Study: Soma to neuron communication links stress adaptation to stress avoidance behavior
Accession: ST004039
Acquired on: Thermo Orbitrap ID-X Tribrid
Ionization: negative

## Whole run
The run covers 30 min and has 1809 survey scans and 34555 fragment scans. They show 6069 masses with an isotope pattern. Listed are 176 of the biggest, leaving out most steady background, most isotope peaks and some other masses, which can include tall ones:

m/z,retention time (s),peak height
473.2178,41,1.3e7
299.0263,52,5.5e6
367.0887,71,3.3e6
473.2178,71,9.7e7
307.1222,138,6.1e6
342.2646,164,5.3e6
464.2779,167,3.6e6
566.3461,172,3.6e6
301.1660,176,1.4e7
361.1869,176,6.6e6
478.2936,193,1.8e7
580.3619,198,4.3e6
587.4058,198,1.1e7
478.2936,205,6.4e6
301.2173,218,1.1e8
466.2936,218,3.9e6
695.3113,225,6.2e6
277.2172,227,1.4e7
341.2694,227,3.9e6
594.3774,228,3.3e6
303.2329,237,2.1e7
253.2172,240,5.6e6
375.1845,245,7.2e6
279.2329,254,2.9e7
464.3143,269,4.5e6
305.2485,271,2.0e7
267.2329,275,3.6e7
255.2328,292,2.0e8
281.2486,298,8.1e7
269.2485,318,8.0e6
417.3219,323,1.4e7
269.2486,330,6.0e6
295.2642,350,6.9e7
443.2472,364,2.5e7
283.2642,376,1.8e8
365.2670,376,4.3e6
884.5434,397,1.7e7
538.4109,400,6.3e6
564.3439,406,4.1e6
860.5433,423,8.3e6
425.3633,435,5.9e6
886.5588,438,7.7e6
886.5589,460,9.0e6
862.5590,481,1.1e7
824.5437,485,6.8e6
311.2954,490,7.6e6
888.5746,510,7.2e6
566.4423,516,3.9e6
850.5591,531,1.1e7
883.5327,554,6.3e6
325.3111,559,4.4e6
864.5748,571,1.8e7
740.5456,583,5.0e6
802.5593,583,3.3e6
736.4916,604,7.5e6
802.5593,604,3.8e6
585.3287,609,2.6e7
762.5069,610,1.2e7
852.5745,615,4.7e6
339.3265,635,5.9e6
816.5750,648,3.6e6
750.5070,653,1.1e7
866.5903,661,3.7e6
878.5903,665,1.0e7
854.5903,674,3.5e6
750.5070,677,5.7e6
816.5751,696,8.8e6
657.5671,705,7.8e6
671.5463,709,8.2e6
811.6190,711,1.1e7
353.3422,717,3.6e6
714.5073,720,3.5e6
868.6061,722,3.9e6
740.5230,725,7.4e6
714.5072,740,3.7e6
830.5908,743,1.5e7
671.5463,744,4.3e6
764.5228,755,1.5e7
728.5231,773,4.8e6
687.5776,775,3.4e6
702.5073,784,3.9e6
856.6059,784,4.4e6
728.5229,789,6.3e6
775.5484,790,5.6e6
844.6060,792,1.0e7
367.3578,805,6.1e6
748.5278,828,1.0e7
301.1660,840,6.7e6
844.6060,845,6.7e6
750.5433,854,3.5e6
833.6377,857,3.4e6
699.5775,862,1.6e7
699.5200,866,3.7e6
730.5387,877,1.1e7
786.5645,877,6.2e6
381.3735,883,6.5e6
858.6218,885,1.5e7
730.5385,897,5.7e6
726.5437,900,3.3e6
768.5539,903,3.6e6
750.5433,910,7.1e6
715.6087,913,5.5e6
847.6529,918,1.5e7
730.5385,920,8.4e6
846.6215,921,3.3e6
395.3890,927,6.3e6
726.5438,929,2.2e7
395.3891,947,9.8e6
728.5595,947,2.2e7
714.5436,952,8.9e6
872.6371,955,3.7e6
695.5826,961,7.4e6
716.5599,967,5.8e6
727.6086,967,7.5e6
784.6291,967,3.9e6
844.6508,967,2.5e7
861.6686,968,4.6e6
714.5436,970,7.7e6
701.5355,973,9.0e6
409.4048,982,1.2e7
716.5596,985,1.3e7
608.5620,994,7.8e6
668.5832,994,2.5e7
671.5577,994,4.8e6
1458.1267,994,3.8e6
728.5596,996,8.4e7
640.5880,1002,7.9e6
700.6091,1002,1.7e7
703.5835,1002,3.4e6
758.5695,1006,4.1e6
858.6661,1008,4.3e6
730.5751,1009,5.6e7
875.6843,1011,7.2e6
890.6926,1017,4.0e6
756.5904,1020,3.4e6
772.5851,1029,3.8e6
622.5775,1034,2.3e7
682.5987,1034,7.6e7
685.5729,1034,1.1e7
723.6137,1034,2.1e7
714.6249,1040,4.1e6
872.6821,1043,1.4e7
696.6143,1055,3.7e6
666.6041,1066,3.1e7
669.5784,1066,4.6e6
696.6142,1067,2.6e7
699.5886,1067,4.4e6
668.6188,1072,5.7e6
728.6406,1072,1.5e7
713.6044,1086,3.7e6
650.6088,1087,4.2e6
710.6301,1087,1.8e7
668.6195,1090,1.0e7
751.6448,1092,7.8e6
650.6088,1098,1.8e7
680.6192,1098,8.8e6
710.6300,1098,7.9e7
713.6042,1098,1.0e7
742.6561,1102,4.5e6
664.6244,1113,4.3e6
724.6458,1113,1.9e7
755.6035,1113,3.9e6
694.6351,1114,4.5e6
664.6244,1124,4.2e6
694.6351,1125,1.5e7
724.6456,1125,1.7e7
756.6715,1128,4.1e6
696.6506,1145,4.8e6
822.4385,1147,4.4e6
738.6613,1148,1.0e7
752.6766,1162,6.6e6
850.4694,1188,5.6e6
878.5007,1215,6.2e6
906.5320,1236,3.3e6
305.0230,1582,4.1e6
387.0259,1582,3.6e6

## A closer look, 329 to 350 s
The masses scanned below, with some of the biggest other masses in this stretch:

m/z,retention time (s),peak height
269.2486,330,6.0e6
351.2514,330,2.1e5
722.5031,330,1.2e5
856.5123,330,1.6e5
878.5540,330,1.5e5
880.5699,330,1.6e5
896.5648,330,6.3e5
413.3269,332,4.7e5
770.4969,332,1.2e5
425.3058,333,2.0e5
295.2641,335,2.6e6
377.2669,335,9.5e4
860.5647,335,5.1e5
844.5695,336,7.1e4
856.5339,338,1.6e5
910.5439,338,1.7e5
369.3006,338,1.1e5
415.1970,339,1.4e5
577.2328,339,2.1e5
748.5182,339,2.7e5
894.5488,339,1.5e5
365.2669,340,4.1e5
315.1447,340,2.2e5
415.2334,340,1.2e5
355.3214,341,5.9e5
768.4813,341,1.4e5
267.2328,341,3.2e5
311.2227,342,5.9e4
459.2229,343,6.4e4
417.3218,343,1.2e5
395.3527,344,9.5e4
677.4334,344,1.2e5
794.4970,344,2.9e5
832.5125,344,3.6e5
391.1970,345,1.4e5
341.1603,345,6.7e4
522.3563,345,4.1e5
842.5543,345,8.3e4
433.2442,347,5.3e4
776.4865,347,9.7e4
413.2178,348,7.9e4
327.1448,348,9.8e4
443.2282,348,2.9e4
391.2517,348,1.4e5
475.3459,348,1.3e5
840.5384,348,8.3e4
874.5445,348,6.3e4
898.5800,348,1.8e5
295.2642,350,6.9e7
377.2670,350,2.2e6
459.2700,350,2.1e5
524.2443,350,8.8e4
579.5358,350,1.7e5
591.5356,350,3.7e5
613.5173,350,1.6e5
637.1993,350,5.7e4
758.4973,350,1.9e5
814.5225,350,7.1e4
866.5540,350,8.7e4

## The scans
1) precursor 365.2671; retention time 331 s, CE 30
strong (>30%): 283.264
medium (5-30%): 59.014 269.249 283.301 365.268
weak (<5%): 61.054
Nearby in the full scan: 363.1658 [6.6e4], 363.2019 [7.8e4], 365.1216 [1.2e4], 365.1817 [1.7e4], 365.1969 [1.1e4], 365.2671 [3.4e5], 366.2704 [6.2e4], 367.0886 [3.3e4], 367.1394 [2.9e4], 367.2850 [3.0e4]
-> Ion formula probably C20H38NaO4-. This ion alone may not settle the call.
Peak assignments:
59.014: C2H3O2-
269.249: C17H33O2- (loss of C3H5NaO2)
283.264: C18H35O2- (loss of C2H3NaO2)
365.268: C20H38NaO4- (precursor)

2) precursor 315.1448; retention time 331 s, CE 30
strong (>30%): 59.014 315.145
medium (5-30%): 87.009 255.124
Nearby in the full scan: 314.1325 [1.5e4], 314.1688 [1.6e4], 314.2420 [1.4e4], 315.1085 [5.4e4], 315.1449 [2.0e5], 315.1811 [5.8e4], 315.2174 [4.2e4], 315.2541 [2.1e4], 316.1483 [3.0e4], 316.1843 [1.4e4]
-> Ion formula probably C15H23O7-. This scan alone may not settle the call.
Peak assignments:
59.014: C2H3O2-
87.009: C3H3O3-
255.124: C13H19O5- (loss of C2H4O2)
315.145: C15H23O7- (precursor)

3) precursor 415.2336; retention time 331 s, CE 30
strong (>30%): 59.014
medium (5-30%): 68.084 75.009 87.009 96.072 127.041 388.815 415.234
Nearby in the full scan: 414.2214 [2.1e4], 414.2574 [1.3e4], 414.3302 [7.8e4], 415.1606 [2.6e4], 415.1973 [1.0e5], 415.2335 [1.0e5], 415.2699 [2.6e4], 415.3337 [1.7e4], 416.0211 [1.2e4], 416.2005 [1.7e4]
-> Composition C21H35O8-; not identified further. This scan alone may not settle the call. The spectrum may be mixed.
Peak assignments:
59.014: C2H3O2-
75.009: C2H3O3-
87.009: C3H3O3-
127.041: C6H7O3-
415.234: C21H35O8- (precursor)

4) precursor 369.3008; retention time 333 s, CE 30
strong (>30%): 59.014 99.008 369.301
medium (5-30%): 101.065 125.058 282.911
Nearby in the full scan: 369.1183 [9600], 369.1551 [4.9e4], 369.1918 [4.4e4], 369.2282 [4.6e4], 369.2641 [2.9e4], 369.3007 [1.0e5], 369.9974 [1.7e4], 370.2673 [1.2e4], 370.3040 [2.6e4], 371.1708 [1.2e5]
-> Composition C22H41O4-; not identified further.
Peak assignments:
59.014: C2H3O2-
99.008: C4H3O3-
369.301: C22H41O4- (precursor)

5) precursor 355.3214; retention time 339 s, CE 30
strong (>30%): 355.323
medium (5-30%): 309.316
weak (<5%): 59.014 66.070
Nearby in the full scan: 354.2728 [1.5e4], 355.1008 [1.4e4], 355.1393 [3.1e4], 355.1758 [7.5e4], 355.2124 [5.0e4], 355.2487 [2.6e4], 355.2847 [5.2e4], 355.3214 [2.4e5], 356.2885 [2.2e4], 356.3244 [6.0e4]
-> Composition C22H43O3-; not identified further. Likely class: Fatty Acyls.
Peak assignments:
59.014: C2H3O2-
309.316: C21H41O- (loss of CH2O2)
355.323: C22H43O3- (precursor)

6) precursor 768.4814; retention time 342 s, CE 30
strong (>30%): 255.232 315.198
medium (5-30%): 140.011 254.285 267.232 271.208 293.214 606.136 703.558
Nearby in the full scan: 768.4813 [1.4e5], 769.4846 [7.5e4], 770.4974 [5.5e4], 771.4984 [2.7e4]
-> Likely formula C41H72NO10P ([M-H]-, ion C41H71NO10P-). Likely class: Glycerophospholipids.
Structure candidates for C41H72NO10P [M-H]-, most likely first:
CCCCCCCCCCCCCCCC(=O)OCC(COP(=O)(O)OCCN)OC(=O)CCCC=CCC1C=CC(=O)C1C=CC(O)CCCCC 0.19
other 0.81
Peak assignments:
140.011: C2H7NO4P-
254.285: C17H36N-
255.232: C16H31O2-
267.232: C17H31O2-
271.208: C19H27O-
293.214: C21H27N-•
315.198: C20H27O3-

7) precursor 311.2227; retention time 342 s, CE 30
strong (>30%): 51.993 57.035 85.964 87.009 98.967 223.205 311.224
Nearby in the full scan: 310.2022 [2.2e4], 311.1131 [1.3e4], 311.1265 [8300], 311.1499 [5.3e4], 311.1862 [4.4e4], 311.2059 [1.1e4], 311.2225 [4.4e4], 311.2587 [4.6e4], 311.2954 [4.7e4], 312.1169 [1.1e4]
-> Composition C18H31O4-; not identified further. This scan alone may not settle the call. The spectrum may be mixed.

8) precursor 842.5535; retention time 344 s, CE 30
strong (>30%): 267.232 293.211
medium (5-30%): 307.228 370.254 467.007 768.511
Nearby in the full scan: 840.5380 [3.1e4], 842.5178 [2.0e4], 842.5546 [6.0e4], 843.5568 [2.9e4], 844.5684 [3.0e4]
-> Composition C45H81NO11P-; not identified further. Likely class: Glycerophospholipids.
Peak assignments:
267.232: C17H31O2-
293.211: C18H29O3-
307.228: C19H31O3-
370.254: C27H32N-

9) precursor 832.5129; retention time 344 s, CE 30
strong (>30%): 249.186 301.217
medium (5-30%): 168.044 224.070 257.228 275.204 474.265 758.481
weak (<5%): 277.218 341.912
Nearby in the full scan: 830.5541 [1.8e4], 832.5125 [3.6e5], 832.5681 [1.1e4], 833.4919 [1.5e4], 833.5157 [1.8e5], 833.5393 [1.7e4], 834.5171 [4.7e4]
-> The fragments point to phosphatidylcholine: PC 16:3_20:5, C44H72NO8P, [M+CH3COO]-.
Peak assignments:
168.044: C4H11NO4P-
249.186: C16H25O2-
257.228: C19H29-
301.217: C20H29O2-

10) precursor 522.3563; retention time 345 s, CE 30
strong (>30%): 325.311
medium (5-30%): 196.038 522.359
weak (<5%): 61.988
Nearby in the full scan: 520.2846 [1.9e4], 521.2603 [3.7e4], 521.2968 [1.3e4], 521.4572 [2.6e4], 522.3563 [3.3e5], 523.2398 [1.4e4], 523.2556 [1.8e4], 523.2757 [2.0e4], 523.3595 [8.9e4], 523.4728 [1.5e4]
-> Fragments are those of a lysophosphatidylethanolamine. Mass fits LPE 21:0, C26H54NO7P, as [M-H]-.
Peak assignments:
196.038: C5H11NO5P-
325.311: C21H41O2- (loss of C5H12NO5P)
522.359: C26H53NO7P- (precursor)

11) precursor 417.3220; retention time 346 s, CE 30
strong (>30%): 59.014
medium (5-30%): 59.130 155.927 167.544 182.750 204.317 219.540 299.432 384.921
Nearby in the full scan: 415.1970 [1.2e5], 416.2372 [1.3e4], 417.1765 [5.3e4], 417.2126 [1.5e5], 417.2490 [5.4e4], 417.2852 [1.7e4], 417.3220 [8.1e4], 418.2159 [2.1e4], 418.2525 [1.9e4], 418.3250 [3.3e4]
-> Ion formula probably C23H45O6-. The spectrum may be mixed.
Peak assignments:
59.014: C2H3O2-

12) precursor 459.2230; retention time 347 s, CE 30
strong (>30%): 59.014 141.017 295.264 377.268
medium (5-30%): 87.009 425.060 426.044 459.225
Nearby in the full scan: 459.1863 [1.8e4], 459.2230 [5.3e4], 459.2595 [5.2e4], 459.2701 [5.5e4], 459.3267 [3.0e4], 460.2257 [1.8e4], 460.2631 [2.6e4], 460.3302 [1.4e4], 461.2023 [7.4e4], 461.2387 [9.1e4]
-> Ion formula probably C22H35O10-. This ion alone may not settle the call. The spectrum may be mixed.
Peak assignments:
59.014: C2H3O2-
87.009: C3H3O3-
459.225: C22H35O10- (precursor)

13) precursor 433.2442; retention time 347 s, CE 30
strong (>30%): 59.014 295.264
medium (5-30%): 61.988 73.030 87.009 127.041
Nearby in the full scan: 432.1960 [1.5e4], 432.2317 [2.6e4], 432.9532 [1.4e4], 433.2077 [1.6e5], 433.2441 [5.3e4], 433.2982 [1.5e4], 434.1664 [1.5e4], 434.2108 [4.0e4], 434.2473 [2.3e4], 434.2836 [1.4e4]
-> Ion formula probably C21H37O9-. This scan alone may not settle the call. The spectrum may be mixed.
Peak assignments:
59.014: C2H3O2-
73.030: C3H5O2-
87.009: C3H3O3-
127.041: C6H7O3-

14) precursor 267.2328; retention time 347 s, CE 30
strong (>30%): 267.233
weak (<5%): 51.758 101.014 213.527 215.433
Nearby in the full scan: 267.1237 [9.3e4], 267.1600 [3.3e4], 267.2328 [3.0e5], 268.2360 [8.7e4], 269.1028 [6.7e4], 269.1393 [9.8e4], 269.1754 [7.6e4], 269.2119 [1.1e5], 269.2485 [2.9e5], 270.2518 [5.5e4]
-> Composition C17H31O2-; not identified further. This scan alone may not settle the call.

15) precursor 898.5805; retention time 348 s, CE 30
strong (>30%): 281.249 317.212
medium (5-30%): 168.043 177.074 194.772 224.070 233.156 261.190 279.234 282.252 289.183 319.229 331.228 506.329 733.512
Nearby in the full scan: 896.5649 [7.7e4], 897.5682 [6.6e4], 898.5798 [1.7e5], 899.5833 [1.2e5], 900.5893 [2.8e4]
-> A weak lead: PC 38:5;O2, C46H82NO10P, [M+CH3COO]-.
Peak assignments:
168.043: C4H11NO4P-
224.070: C7H15NO5P-
233.156: C15H21O2-
281.249: C18H33O2-
289.183: C21H23N-•
317.212: C20H29O3-
331.228: C21H31O3-

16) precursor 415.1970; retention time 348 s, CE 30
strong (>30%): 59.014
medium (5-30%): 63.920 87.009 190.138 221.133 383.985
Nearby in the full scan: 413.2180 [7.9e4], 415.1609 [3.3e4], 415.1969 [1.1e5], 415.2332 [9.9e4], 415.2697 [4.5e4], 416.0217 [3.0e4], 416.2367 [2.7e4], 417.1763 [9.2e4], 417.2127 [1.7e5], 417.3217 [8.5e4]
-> Composition C20H31O9-; not identified further. This scan alone may not settle the call. The spectrum may be mixed.
Peak assignments:
59.014: C2H3O2-
87.009: C3H3O3-
221.133: C17H17-

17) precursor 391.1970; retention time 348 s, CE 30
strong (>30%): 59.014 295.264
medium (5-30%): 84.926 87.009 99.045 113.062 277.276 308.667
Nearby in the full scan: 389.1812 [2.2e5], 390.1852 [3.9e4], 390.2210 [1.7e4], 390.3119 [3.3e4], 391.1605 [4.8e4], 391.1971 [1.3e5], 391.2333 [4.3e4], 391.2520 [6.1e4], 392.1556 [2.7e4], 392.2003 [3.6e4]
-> Ion formula probably C18H31O9-. This scan alone may not settle the call. Some main peaks are unassigned, so the spectrum may be mixed. The spectrum may be mixed.

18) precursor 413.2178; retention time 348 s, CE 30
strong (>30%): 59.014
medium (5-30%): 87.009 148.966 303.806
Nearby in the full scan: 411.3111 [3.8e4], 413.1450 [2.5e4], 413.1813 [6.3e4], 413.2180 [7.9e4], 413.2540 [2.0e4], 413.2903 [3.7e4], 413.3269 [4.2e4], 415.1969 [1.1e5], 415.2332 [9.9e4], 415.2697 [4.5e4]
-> Ion formula probably C21H33O8-. The spectrum may be mixed.
Structure candidates for C20H32O6 [M+HCOO]-, most likely first:
Platenolide A, CCC1CC(C)C(=O)C=CC=CCC(C)OC(=O)CC(O)C(OC)C1O 0.26
other 0.74
Peak assignments:
59.014: C2H3O2-
87.009: C3H3O3-

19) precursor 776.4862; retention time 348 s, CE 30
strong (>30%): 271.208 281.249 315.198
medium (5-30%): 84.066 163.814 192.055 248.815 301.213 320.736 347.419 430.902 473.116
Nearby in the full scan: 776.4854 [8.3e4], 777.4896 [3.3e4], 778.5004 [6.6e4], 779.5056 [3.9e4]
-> Ion formula probably C43H71NO9P-. This ion alone may not settle the call.

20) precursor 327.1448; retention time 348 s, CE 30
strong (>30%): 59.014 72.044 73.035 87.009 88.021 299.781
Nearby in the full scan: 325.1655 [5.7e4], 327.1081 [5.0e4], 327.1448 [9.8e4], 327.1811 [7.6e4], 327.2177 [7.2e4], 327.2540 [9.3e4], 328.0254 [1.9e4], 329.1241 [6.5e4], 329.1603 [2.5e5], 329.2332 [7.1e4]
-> Ion formula probably C16H23O7-. This scan alone may not settle the call. The spectrum may be mixed.

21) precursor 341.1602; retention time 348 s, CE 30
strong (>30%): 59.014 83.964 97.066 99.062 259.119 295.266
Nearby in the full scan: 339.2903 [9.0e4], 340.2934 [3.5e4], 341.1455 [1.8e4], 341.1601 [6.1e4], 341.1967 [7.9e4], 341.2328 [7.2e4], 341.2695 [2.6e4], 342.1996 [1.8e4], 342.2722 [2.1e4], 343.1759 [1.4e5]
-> Ion formula probably C17H25O7-. This scan alone may not settle the call. The spectrum may be mixed.
Peak assignments:
59.014: C2H3O2-
97.066: C6H9O-
259.119: C12H19O6- (loss of C5H6O)

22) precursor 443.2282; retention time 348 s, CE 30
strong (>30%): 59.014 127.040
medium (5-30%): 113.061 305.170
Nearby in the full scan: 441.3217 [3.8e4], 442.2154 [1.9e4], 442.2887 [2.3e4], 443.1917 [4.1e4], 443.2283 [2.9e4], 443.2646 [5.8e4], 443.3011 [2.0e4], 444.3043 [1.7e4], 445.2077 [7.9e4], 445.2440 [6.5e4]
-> Composition C22H35O9-; not identified further. This ion alone may not settle the call.
Peak assignments:
59.014: C2H3O2-
113.061: C6H9O2-
127.040: C6H7O3-

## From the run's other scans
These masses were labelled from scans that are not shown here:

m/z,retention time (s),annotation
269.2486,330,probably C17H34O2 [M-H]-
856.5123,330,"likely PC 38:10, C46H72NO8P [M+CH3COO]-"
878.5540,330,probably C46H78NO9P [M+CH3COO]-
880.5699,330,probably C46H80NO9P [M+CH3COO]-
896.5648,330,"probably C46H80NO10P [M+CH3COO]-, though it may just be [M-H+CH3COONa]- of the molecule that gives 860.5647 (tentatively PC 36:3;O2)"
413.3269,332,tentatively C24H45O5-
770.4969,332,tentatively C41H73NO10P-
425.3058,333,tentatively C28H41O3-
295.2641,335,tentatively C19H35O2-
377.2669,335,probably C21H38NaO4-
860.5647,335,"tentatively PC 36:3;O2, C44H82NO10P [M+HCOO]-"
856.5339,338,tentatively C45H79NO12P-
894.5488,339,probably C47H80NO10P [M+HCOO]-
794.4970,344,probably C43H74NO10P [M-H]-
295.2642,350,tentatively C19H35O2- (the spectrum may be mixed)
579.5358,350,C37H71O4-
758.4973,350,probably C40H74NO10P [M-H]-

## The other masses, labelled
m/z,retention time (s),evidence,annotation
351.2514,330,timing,probably [M-H+CH3COONa]- of the molecule that gives 269.2486 (C17H34O2)
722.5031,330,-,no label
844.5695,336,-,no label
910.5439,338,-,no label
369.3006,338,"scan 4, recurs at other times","C22H41O4- (perhaps background, or a peak's tail)"
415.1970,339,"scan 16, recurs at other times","probably C20H31O9- (the spectrum may be mixed) (perhaps background, or a peak's tail)"
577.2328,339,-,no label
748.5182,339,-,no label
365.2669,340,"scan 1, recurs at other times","tentatively C20H38NaO4- (perhaps background, or a peak's tail)"
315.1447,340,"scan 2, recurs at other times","tentatively C15H23O7- (perhaps background, or a peak's tail)"
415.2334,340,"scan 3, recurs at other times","probably C21H35O8- (the spectrum may be mixed) (perhaps background, or a peak's tail)"
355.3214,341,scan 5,C22H43O3-
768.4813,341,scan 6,probably C41H72NO10P [M-H]-
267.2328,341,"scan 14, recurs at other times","probably C17H31O2- (perhaps background, or a peak's tail)"
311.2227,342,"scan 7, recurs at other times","probably C18H31O4- (the spectrum may be mixed) (perhaps background, or a peak's tail)"
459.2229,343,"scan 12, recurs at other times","tentatively C22H35O10- (the spectrum may be mixed) (perhaps background, or a peak's tail)"
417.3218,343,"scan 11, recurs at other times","tentatively C23H45O6- (the spectrum may be mixed) (perhaps background, or a peak's tail)"
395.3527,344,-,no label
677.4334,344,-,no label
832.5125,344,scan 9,"PC 16:3_20:5, C44H72NO8P [M+CH3COO]-"
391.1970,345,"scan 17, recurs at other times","tentatively C18H31O9- (the spectrum may be mixed) (perhaps background, or a peak's tail)"
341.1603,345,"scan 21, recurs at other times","tentatively C17H25O7- (the spectrum may be mixed) (perhaps background, or a peak's tail)"
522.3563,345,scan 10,"LPE 21:0, C26H54NO7P [M-H]-"
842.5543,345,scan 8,C45H81NO11P-
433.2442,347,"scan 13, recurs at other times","tentatively C21H37O9- (the spectrum may be mixed) (perhaps background, or a peak's tail)"
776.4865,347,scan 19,tentatively C43H71NO9P-
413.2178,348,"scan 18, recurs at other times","tentatively C21H33O8- (the spectrum may be mixed) (perhaps background, or a peak's tail)"
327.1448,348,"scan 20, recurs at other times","tentatively C16H23O7- (the spectrum may be mixed) (perhaps background, or a peak's tail)"
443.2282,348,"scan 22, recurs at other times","probably C22H35O9- (perhaps background, or a peak's tail)"
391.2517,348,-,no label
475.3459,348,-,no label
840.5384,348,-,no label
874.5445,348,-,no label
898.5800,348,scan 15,"tentatively PC 38:5;O2, C46H82NO10P [M+CH3COO]-"
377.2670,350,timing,probably [M-H+CH3COONa]- of the molecule that gives 295.2642 (tentatively C19H36O2)
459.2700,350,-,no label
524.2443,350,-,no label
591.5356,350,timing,probably [2M-H]- of the molecule that gives 295.2642 (tentatively C19H36O2)
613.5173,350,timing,probably [2M+Na-2H]- of the molecule that gives 295.2642 (tentatively C19H36O2)
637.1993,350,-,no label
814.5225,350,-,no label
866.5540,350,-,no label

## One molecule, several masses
- At 330 s, 2 masses probably come from one molecule, C17H34O2: 269.2486 [M-H]- and 351.2514 [M-H+CH3COONa]-.
- At 350 s, 4 masses probably come from one molecule, C19H36O2: 295.2642 [M-H]-, 377.2670 [M-H+CH3COONa]-, 591.5356 [2M-H]- and 613.5173 [2M+Na-2H]-.